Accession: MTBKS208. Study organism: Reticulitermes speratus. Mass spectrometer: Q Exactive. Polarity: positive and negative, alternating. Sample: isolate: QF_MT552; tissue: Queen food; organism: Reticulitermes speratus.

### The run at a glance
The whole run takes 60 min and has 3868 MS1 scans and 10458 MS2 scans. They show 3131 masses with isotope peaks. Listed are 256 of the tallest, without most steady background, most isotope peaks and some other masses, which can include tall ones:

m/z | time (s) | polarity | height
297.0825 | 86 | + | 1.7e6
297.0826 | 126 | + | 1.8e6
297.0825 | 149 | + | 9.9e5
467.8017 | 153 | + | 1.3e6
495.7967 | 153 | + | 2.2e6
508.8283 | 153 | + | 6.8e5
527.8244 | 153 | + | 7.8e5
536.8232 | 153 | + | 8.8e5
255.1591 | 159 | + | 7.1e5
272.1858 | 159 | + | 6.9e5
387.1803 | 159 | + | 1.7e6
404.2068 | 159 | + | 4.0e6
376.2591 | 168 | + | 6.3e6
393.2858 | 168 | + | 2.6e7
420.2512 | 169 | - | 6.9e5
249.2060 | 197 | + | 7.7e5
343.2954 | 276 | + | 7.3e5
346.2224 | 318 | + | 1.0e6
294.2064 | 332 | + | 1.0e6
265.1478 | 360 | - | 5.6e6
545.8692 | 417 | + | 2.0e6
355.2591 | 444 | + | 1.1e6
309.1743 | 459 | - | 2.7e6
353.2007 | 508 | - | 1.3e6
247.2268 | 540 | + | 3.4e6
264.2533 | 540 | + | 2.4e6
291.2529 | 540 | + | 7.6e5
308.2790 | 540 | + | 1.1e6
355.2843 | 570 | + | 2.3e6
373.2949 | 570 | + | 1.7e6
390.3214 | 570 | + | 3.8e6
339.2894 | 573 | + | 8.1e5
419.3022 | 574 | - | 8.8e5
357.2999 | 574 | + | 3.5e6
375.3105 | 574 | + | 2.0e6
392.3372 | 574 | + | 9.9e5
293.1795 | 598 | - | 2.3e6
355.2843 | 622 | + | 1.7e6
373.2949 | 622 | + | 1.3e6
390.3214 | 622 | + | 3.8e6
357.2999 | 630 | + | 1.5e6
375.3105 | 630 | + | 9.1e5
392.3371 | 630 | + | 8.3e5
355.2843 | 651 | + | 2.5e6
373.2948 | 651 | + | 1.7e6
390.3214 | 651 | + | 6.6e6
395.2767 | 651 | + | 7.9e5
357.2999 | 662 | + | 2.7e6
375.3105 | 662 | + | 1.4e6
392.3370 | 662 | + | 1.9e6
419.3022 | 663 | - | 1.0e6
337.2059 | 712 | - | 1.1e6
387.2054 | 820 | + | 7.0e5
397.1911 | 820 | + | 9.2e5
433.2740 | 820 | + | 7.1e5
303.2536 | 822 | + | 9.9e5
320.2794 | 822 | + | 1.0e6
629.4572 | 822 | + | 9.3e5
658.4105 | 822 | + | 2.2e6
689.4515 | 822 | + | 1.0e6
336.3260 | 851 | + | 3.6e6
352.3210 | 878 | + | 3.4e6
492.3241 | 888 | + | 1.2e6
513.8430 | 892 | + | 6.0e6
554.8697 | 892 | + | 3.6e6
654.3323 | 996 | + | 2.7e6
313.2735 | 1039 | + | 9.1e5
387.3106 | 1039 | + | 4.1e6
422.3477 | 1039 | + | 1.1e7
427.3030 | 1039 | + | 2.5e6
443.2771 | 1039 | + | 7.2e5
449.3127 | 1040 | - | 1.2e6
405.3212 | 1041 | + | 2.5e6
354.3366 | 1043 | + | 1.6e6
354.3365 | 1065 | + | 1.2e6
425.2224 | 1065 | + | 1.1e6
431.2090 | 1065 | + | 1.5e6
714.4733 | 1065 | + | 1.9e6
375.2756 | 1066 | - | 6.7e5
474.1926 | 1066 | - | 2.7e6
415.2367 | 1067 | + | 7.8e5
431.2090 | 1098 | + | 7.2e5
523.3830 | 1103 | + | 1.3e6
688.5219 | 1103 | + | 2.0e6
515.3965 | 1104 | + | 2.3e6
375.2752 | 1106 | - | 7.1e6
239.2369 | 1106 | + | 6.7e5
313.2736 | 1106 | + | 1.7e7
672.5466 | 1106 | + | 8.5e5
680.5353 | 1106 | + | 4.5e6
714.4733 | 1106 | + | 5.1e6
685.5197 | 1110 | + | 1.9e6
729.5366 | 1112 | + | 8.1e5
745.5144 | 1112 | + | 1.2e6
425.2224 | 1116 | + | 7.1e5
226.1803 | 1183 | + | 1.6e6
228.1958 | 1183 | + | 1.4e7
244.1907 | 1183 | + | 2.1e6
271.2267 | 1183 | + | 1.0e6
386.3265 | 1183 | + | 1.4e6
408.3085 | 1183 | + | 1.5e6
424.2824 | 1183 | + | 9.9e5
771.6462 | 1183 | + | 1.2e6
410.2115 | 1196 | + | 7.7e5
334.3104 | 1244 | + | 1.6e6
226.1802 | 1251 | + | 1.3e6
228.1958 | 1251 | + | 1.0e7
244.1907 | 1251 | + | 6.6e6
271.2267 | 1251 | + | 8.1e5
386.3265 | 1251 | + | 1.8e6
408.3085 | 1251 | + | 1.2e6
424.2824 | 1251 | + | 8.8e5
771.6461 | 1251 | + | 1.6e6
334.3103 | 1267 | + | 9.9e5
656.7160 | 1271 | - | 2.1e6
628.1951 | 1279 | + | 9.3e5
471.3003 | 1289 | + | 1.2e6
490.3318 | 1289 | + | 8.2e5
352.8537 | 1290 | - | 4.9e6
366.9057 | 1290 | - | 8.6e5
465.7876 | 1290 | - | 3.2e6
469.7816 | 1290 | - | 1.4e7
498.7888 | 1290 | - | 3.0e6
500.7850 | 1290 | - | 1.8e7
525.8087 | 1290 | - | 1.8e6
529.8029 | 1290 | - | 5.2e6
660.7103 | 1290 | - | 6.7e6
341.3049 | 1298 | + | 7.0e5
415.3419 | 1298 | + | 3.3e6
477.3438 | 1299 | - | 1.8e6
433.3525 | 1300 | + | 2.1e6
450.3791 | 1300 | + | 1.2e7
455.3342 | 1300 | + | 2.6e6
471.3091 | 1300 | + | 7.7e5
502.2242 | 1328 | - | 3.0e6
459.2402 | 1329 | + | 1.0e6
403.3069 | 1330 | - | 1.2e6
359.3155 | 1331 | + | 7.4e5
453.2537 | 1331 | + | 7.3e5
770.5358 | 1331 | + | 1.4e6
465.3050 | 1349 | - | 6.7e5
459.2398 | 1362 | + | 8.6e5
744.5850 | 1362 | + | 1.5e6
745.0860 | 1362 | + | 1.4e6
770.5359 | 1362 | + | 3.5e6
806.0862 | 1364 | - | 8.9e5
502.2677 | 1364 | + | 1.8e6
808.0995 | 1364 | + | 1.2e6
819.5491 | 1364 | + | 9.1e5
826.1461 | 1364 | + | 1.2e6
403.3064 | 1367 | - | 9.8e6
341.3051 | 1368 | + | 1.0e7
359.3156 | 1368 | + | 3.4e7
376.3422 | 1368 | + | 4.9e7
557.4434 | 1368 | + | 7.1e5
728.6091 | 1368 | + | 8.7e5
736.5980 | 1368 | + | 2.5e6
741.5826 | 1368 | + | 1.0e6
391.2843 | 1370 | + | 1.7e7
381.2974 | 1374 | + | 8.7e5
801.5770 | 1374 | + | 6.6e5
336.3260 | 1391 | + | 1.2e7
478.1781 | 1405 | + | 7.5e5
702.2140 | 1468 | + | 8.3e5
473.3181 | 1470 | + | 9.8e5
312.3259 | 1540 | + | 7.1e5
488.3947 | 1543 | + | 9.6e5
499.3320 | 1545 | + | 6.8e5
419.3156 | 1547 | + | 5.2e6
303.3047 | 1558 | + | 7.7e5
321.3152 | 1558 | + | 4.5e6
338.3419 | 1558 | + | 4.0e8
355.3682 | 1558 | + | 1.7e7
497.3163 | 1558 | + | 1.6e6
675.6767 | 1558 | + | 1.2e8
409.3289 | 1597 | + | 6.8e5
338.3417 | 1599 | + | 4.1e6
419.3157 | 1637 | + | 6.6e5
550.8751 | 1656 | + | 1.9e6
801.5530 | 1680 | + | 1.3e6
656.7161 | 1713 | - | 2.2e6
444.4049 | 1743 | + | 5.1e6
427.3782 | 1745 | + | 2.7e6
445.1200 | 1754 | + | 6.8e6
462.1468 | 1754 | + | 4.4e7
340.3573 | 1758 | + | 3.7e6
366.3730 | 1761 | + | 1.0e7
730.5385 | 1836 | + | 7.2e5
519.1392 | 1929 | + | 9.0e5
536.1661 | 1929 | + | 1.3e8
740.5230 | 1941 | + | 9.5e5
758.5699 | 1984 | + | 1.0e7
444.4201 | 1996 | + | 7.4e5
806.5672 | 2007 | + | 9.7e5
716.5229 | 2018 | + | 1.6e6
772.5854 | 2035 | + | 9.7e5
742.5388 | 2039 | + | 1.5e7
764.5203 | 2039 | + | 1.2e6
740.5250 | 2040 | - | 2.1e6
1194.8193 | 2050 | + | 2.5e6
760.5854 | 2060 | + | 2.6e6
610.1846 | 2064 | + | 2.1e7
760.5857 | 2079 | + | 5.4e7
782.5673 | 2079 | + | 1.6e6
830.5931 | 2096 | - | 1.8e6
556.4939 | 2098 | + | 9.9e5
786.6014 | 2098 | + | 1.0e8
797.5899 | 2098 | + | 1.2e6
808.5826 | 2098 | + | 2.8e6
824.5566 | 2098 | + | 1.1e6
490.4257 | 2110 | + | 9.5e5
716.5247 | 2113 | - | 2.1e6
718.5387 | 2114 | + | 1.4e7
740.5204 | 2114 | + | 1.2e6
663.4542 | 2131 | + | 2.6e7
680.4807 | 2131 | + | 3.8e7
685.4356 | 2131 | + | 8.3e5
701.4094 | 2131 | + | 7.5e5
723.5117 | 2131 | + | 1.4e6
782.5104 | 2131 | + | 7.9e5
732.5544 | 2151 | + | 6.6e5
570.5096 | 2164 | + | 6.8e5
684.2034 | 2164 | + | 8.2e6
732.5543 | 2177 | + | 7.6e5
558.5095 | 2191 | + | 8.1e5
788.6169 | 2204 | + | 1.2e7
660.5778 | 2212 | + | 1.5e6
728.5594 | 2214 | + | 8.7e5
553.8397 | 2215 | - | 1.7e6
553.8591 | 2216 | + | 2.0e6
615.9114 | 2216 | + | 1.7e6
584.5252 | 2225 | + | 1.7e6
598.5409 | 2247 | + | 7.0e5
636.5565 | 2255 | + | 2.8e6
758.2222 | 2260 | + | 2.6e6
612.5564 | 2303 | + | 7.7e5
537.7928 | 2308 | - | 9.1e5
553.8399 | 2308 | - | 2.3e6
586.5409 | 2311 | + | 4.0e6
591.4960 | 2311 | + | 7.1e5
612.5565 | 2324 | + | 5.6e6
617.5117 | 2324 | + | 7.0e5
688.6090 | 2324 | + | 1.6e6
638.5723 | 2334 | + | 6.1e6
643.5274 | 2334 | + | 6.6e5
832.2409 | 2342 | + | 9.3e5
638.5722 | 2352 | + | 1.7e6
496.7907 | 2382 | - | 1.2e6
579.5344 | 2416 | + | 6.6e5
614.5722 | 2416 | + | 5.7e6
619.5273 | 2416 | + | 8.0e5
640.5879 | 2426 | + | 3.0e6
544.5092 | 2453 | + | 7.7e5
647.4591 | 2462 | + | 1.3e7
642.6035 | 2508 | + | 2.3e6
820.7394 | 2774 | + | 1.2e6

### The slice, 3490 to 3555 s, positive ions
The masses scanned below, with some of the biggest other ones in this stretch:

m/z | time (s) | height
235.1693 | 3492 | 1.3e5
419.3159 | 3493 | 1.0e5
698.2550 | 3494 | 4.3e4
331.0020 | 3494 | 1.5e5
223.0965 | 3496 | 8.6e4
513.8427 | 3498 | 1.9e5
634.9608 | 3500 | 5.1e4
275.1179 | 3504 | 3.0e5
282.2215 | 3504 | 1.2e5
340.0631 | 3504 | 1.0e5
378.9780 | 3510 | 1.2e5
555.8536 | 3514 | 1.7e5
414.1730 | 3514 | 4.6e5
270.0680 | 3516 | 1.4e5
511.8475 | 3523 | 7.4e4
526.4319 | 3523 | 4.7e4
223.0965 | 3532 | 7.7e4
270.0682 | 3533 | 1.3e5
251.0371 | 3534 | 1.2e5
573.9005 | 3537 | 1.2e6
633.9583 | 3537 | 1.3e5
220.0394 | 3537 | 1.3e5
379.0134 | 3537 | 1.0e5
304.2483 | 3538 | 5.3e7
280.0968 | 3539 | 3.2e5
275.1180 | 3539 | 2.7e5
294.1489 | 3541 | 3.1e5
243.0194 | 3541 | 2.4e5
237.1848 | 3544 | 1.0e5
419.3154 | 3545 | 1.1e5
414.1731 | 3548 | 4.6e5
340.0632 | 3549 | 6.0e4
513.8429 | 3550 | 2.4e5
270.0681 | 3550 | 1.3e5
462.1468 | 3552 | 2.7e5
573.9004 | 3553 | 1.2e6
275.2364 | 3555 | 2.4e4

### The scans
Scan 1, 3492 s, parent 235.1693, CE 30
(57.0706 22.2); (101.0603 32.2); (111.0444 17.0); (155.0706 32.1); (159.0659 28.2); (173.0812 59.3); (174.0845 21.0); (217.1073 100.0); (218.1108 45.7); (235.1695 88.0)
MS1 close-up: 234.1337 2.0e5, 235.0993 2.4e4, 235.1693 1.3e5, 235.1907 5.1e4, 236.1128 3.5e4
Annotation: Best ion formula, uncertain: C15H23O2+. The call may need more than this one scan. Some main peaks are unassigned, so the spectrum may be mixed.

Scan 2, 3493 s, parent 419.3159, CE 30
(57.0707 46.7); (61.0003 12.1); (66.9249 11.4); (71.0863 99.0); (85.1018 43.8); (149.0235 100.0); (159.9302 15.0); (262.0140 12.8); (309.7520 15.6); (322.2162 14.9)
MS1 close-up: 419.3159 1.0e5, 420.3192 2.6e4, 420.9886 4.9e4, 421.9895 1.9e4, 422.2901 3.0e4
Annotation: Ion C26H43O4+, likely [M+H]+ of C26H42O4; structure open. Likely class: Benzene and substituted derivatives.
Peaks: 149.0235: C8H5O3+ | 85.1018: C6H13+ | 71.0863: C5H11+ | 57.0707: C4H9+

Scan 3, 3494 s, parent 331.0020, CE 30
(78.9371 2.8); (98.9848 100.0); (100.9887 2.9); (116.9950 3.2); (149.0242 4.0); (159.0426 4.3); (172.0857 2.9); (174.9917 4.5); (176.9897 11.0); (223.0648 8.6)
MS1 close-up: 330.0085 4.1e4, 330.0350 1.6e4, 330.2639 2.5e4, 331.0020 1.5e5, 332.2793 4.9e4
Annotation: Reads as inorganic or metal-containing ion. A better scan would help confirm this.

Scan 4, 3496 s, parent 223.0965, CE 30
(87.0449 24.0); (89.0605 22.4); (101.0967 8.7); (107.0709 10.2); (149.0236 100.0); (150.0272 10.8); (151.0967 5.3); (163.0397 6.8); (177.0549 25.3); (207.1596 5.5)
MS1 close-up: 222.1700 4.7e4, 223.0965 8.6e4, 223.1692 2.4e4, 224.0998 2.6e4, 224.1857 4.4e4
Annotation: [M+H]+ of C12H14O4, probably Diethyl phthalate, CCOC(=O)c1ccccc1C(=O)OCC. Likely class: Benzene and substituted derivatives.
Peaks: 177.0549: C10H9O3+ | 163.0397: C9H7O3+ | 149.0236: C8H5O3+ | 107.0709: C4H11O3+ | 89.0605: C4H9O2+ | 87.0449: C4H7O2+
Chance of each structure for C12H14O4 [M+H]+: Diethyl phthalate, CCOC(=O)c1ccccc1C(=O)OCC, p=0.85 | something else, p=0.15

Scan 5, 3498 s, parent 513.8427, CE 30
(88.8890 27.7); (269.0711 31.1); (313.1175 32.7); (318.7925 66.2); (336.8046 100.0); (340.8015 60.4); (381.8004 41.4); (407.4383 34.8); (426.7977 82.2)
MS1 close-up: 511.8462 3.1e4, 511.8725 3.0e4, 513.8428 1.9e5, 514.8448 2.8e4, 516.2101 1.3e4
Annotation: Reads as inorganic or metal-containing ion.

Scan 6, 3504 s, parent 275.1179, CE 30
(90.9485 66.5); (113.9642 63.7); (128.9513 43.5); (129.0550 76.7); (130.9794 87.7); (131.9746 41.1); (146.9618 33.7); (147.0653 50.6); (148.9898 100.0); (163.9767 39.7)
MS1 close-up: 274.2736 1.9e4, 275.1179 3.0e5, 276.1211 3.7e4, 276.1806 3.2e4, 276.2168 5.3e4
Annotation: Probably not a sample metabolite as such: iron adduct ion, FeC11H25NO3+.

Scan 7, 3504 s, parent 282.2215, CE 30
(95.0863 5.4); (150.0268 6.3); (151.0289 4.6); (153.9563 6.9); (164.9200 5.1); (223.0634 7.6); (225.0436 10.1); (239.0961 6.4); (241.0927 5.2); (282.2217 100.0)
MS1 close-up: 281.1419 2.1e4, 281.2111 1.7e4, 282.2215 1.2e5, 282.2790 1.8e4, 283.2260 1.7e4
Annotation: Reads as siloxane background ion.

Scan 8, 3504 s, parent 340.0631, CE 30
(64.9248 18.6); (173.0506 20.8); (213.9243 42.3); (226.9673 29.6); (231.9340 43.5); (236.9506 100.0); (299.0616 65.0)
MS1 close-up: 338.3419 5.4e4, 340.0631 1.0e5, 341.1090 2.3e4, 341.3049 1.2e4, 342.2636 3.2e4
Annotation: Reads as inorganic or metal-containing ion.

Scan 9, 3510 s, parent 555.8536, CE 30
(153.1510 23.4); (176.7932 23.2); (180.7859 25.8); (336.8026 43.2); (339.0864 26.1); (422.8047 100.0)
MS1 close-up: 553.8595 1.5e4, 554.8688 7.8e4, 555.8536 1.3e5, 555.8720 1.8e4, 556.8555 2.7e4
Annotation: Reads as inorganic or metal-containing ion.

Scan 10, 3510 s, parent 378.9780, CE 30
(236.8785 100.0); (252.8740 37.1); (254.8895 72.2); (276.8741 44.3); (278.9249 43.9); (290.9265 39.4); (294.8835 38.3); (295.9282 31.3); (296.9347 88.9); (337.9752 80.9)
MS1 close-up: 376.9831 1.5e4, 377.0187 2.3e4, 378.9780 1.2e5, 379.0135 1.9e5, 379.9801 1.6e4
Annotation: Reads as inorganic or metal-containing ion. The spectrum may be mixed.

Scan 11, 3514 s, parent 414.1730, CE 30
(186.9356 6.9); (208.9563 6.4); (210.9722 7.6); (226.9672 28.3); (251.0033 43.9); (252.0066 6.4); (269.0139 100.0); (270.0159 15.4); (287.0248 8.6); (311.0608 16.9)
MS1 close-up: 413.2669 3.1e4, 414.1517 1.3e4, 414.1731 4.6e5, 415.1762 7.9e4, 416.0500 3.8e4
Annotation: Probably not a sample metabolite as such: iron adduct ion, FeC16H38O6S+.

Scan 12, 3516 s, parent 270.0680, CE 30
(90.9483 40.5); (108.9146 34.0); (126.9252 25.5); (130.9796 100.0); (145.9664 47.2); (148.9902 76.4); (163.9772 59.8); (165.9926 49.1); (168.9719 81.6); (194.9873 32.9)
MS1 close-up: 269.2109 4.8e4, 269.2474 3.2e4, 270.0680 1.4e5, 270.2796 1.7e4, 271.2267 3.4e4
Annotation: No annotation.

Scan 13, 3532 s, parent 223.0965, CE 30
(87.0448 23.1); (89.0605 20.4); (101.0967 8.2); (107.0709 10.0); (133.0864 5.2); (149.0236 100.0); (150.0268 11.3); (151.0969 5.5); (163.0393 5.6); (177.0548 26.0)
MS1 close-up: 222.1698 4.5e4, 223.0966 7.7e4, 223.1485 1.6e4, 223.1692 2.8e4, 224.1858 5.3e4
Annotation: [M+H]+ of C12H14O4, probably Diethyl phthalate, CCOC(=O)c1ccccc1C(=O)OCC. Likely class: Benzene and substituted derivatives.
Peaks: 177.0548: C10H9O3+ | 163.0393: C9H7O3+ | 149.0236: C8H5O3+ | 107.0709: C4H11O3+ | 89.0605: C4H9O2+ | 87.0448: C4H7O2+
Chance of each structure for C12H14O4 [M+H]+: Diethyl phthalate, CCOC(=O)c1ccccc1C(=O)OCC, p=0.85 | something else, p=0.15

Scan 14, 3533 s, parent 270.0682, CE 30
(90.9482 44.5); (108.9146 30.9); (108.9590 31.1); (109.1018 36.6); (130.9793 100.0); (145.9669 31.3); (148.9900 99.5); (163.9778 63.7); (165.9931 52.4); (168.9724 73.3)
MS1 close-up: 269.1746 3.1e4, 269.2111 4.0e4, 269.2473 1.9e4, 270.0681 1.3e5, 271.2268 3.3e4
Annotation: Not annotated.

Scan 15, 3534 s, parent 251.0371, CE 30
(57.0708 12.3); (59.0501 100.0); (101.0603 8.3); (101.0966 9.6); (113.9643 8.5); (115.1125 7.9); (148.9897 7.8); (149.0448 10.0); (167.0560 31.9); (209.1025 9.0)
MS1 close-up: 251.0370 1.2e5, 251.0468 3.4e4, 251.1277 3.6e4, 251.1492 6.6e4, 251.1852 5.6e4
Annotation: No annotation. The spectrum may be mixed.

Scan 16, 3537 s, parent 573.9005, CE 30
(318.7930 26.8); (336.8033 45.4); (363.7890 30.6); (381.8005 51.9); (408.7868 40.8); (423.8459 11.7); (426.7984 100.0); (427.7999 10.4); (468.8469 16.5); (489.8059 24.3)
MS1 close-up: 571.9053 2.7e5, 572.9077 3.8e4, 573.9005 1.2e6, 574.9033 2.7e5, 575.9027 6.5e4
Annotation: Reads as inorganic or metal-containing ion.

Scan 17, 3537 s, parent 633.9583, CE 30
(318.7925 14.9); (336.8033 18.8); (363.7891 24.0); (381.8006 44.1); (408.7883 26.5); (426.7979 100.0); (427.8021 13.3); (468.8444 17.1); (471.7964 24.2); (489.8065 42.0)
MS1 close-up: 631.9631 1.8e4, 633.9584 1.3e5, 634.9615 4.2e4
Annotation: Reads as inorganic or metal-containing ion.

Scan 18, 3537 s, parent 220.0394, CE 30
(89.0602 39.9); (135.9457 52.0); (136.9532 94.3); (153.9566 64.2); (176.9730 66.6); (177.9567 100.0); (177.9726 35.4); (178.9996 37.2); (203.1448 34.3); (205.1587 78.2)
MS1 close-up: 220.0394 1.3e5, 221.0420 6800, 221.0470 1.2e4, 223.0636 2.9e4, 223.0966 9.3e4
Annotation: Probably not a sample metabolite as such: iron adduct ion, FeC7H16O4+.

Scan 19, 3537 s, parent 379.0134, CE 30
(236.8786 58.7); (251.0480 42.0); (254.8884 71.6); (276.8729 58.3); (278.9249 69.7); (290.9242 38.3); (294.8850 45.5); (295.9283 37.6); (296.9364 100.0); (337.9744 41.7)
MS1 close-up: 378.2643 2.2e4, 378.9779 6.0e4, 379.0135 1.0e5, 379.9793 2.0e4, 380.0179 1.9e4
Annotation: Reads as inorganic or metal-containing ion.

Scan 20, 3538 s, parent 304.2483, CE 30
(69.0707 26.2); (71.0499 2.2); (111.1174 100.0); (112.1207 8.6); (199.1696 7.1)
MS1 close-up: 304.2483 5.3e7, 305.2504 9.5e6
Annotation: [M+NH4]+ of C16H30O4, probably 2,2,4-Trimethyl-1,3-pentadienol diisobutyrate, CC(C)C(=O)OCC(C)(C)C(OC(=O)C(C)C)C(C)C. Likely class: Carboxylic acids and derivatives.
Peaks: 199.1696: C12H23O2+ | 111.1174: C8H15+ | 69.0707: C5H9+
Chance of each structure for C16H30O4 [M+NH4]+: 2,2,4-Trimethyl-1,3-pentadienol diisobutyrate, CC(C)C(=O)OCC(C)(C)C(OC(=O)C(C)C)C(C)C, p=0.87 | (3-butanoyloxy-2,2,4-trimethylpentyl) butanoate, CCCC(=O)OCC(C)(C)C(OC(=O)CCC)C(C)C, p=0.04 | something else, p=0.09

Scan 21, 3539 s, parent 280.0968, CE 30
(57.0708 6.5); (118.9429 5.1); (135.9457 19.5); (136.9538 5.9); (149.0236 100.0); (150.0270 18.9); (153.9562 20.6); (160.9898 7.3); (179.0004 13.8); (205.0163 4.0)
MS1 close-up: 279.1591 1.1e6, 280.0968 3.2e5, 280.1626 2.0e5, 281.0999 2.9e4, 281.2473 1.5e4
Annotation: Ranked ion formulas (unconfirmed): C17H14NO3+ 0.24.

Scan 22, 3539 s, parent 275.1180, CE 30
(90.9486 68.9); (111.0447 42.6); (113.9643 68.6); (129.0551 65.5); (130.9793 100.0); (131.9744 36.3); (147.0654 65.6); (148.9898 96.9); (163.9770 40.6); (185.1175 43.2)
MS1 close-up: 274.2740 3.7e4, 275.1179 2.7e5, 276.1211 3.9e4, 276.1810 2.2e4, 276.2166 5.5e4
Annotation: Probably not a sample metabolite as such: iron adduct ion, FeC11H25NO3+.

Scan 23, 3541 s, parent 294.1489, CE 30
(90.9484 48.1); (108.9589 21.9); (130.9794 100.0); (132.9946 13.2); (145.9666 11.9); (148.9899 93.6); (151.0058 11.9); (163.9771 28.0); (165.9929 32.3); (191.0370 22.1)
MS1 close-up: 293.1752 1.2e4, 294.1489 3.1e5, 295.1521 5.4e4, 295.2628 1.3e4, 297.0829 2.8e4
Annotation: Probably not a sample metabolite as such: iron adduct ion, FeC12H30O4+.

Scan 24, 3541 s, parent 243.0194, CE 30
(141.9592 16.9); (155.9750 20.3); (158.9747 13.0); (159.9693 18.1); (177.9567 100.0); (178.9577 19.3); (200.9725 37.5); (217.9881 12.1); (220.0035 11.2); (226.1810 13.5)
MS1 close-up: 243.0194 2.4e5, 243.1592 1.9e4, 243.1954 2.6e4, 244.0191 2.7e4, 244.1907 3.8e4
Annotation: Reads as inorganic or metal-containing ion.

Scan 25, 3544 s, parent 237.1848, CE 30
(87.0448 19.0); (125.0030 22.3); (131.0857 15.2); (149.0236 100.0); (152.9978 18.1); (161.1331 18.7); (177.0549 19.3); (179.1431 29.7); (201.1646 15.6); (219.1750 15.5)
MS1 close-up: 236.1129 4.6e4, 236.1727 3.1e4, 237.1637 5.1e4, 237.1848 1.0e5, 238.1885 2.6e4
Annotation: Ion C15H25O2+, likely [M+H]+ of C15H24O2; structure open. Some main peaks are unassigned, so the spectrum may be mixed. The spectrum may be mixed.

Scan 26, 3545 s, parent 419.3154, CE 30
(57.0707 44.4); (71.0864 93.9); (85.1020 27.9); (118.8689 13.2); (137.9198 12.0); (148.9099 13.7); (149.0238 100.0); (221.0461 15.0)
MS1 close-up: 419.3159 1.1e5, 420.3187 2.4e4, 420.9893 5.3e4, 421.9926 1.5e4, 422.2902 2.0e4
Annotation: Ion C26H43O4+, likely [M+H]+ of C26H42O4; structure open. Likely class: Benzene and substituted derivatives.
Peaks: 149.0238: C8H5O3+ | 85.1020: C6H13+ | 71.0864: C5H11+ | 57.0707: C4H9+

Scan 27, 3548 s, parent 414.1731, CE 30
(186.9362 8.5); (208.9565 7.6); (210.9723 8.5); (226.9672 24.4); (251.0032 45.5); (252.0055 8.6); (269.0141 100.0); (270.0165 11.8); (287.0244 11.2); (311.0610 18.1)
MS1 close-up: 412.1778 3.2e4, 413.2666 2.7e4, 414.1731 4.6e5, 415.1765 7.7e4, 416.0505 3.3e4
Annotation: Probably not a sample metabolite as such: iron adduct ion, FeC16H38O6S+.

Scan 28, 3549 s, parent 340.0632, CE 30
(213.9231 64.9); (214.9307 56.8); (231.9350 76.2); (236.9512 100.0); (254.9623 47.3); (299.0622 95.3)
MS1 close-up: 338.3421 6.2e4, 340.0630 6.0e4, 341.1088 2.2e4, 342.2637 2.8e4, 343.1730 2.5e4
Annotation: Reads as inorganic or metal-containing ion.

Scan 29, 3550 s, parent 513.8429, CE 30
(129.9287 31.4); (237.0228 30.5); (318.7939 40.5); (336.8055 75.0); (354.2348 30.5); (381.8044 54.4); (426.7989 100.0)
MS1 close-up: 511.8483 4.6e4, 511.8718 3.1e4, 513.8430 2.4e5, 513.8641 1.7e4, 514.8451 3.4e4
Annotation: Reads as inorganic or metal-containing ion.

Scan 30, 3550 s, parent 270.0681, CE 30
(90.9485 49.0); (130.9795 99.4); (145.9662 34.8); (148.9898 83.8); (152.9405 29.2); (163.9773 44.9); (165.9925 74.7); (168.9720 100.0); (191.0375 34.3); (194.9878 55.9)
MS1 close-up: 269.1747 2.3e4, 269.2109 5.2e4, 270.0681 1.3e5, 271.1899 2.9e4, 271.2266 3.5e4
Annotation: No annotation.

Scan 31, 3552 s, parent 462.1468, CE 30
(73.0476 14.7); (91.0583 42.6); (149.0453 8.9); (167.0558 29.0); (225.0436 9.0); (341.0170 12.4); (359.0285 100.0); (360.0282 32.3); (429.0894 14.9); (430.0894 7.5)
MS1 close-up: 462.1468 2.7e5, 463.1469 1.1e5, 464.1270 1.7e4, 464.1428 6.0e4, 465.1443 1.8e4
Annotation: Reads as siloxane background ion.

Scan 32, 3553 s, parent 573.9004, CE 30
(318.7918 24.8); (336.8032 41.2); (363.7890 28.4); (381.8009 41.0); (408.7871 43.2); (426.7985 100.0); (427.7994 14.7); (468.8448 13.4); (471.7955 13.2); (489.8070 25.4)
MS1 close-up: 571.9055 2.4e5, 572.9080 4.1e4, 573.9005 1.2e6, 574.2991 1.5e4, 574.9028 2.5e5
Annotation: Reads as inorganic or metal-containing ion.

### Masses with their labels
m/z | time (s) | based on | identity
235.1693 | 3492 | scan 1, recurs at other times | tentatively C15H23O2+ (the spectrum may be mixed) (perhaps background, or a peak's tail)
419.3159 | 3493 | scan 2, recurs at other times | probably C26H42O4 [M+H]+ (perhaps background, or a peak's tail)
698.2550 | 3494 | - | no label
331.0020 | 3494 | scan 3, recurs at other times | probably an inorganic or metal-containing ion (perhaps background, or a peak's tail)
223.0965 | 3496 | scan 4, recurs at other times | likely Diethyl phthalate, C12H14O4 [M+H]+, usually a lab contaminant (perhaps background, or a peak's tail)
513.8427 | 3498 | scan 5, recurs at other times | probably an inorganic or metal-containing ion (perhaps background, or a peak's tail)
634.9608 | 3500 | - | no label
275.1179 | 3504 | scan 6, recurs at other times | probably an iron adduct ion (perhaps background, or a peak's tail)
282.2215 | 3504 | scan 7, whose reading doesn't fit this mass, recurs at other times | no label (perhaps background, or a peak's tail)
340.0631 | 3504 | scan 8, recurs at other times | probably an inorganic or metal-containing ion (perhaps background, or a peak's tail)
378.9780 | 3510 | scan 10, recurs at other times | probably an inorganic or metal-containing ion (perhaps background, or a peak's tail)
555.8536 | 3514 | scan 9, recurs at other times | probably an inorganic or metal-containing ion (perhaps background, or a peak's tail)
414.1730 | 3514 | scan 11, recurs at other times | probably an iron adduct ion (perhaps background, or a peak's tail)
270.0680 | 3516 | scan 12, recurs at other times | no label (perhaps background, or a peak's tail)
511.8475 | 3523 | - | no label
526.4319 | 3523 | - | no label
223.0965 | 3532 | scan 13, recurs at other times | likely Diethyl phthalate, C12H14O4 [M+H]+, usually a lab contaminant (perhaps background, or a peak's tail)
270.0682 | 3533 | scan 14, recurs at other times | no label (perhaps background, or a peak's tail)
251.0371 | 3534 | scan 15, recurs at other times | no label (perhaps background, or a peak's tail)
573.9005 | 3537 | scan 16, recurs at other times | probably an inorganic or metal-containing ion (perhaps background, or a peak's tail)
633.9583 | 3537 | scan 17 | probably an inorganic or metal-containing ion
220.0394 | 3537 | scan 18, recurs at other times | probably an iron adduct ion (perhaps background, or a peak's tail)
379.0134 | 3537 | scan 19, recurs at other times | probably an inorganic or metal-containing ion (perhaps background, or a peak's tail)
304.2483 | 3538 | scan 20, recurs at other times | likely 2,2,4-Trimethyl-1,3-pentadienol diisobutyrate, C16H30O4 [M+NH4]+, usually a lab contaminant (perhaps background, or a peak's tail)
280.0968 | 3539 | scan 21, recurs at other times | no label (perhaps background, or a peak's tail)
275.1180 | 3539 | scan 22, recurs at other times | probably an iron adduct ion (perhaps background, or a peak's tail)
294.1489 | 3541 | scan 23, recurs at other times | probably an iron adduct ion (perhaps background, or a peak's tail)
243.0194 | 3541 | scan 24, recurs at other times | probably an inorganic or metal-containing ion (perhaps background, or a peak's tail)
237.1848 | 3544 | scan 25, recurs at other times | probably C15H24O2 [M+H]+ (the spectrum may be mixed) (perhaps background, or a peak's tail)
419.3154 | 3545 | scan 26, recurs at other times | probably C26H42O4 [M+H]+ (perhaps background, or a peak's tail)
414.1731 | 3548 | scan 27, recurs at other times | probably an iron adduct ion (perhaps background, or a peak's tail)
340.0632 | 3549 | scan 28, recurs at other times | probably an inorganic or metal-containing ion (perhaps background, or a peak's tail)
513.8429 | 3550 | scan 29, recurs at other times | probably an inorganic or metal-containing ion (perhaps background, or a peak's tail)
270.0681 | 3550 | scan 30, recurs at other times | no label (perhaps background, or a peak's tail)
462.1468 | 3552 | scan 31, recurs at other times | probably a siloxane background ion (perhaps background, or a peak's tail)
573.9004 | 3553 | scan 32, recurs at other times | probably an inorganic or metal-containing ion (perhaps background, or a peak's tail)
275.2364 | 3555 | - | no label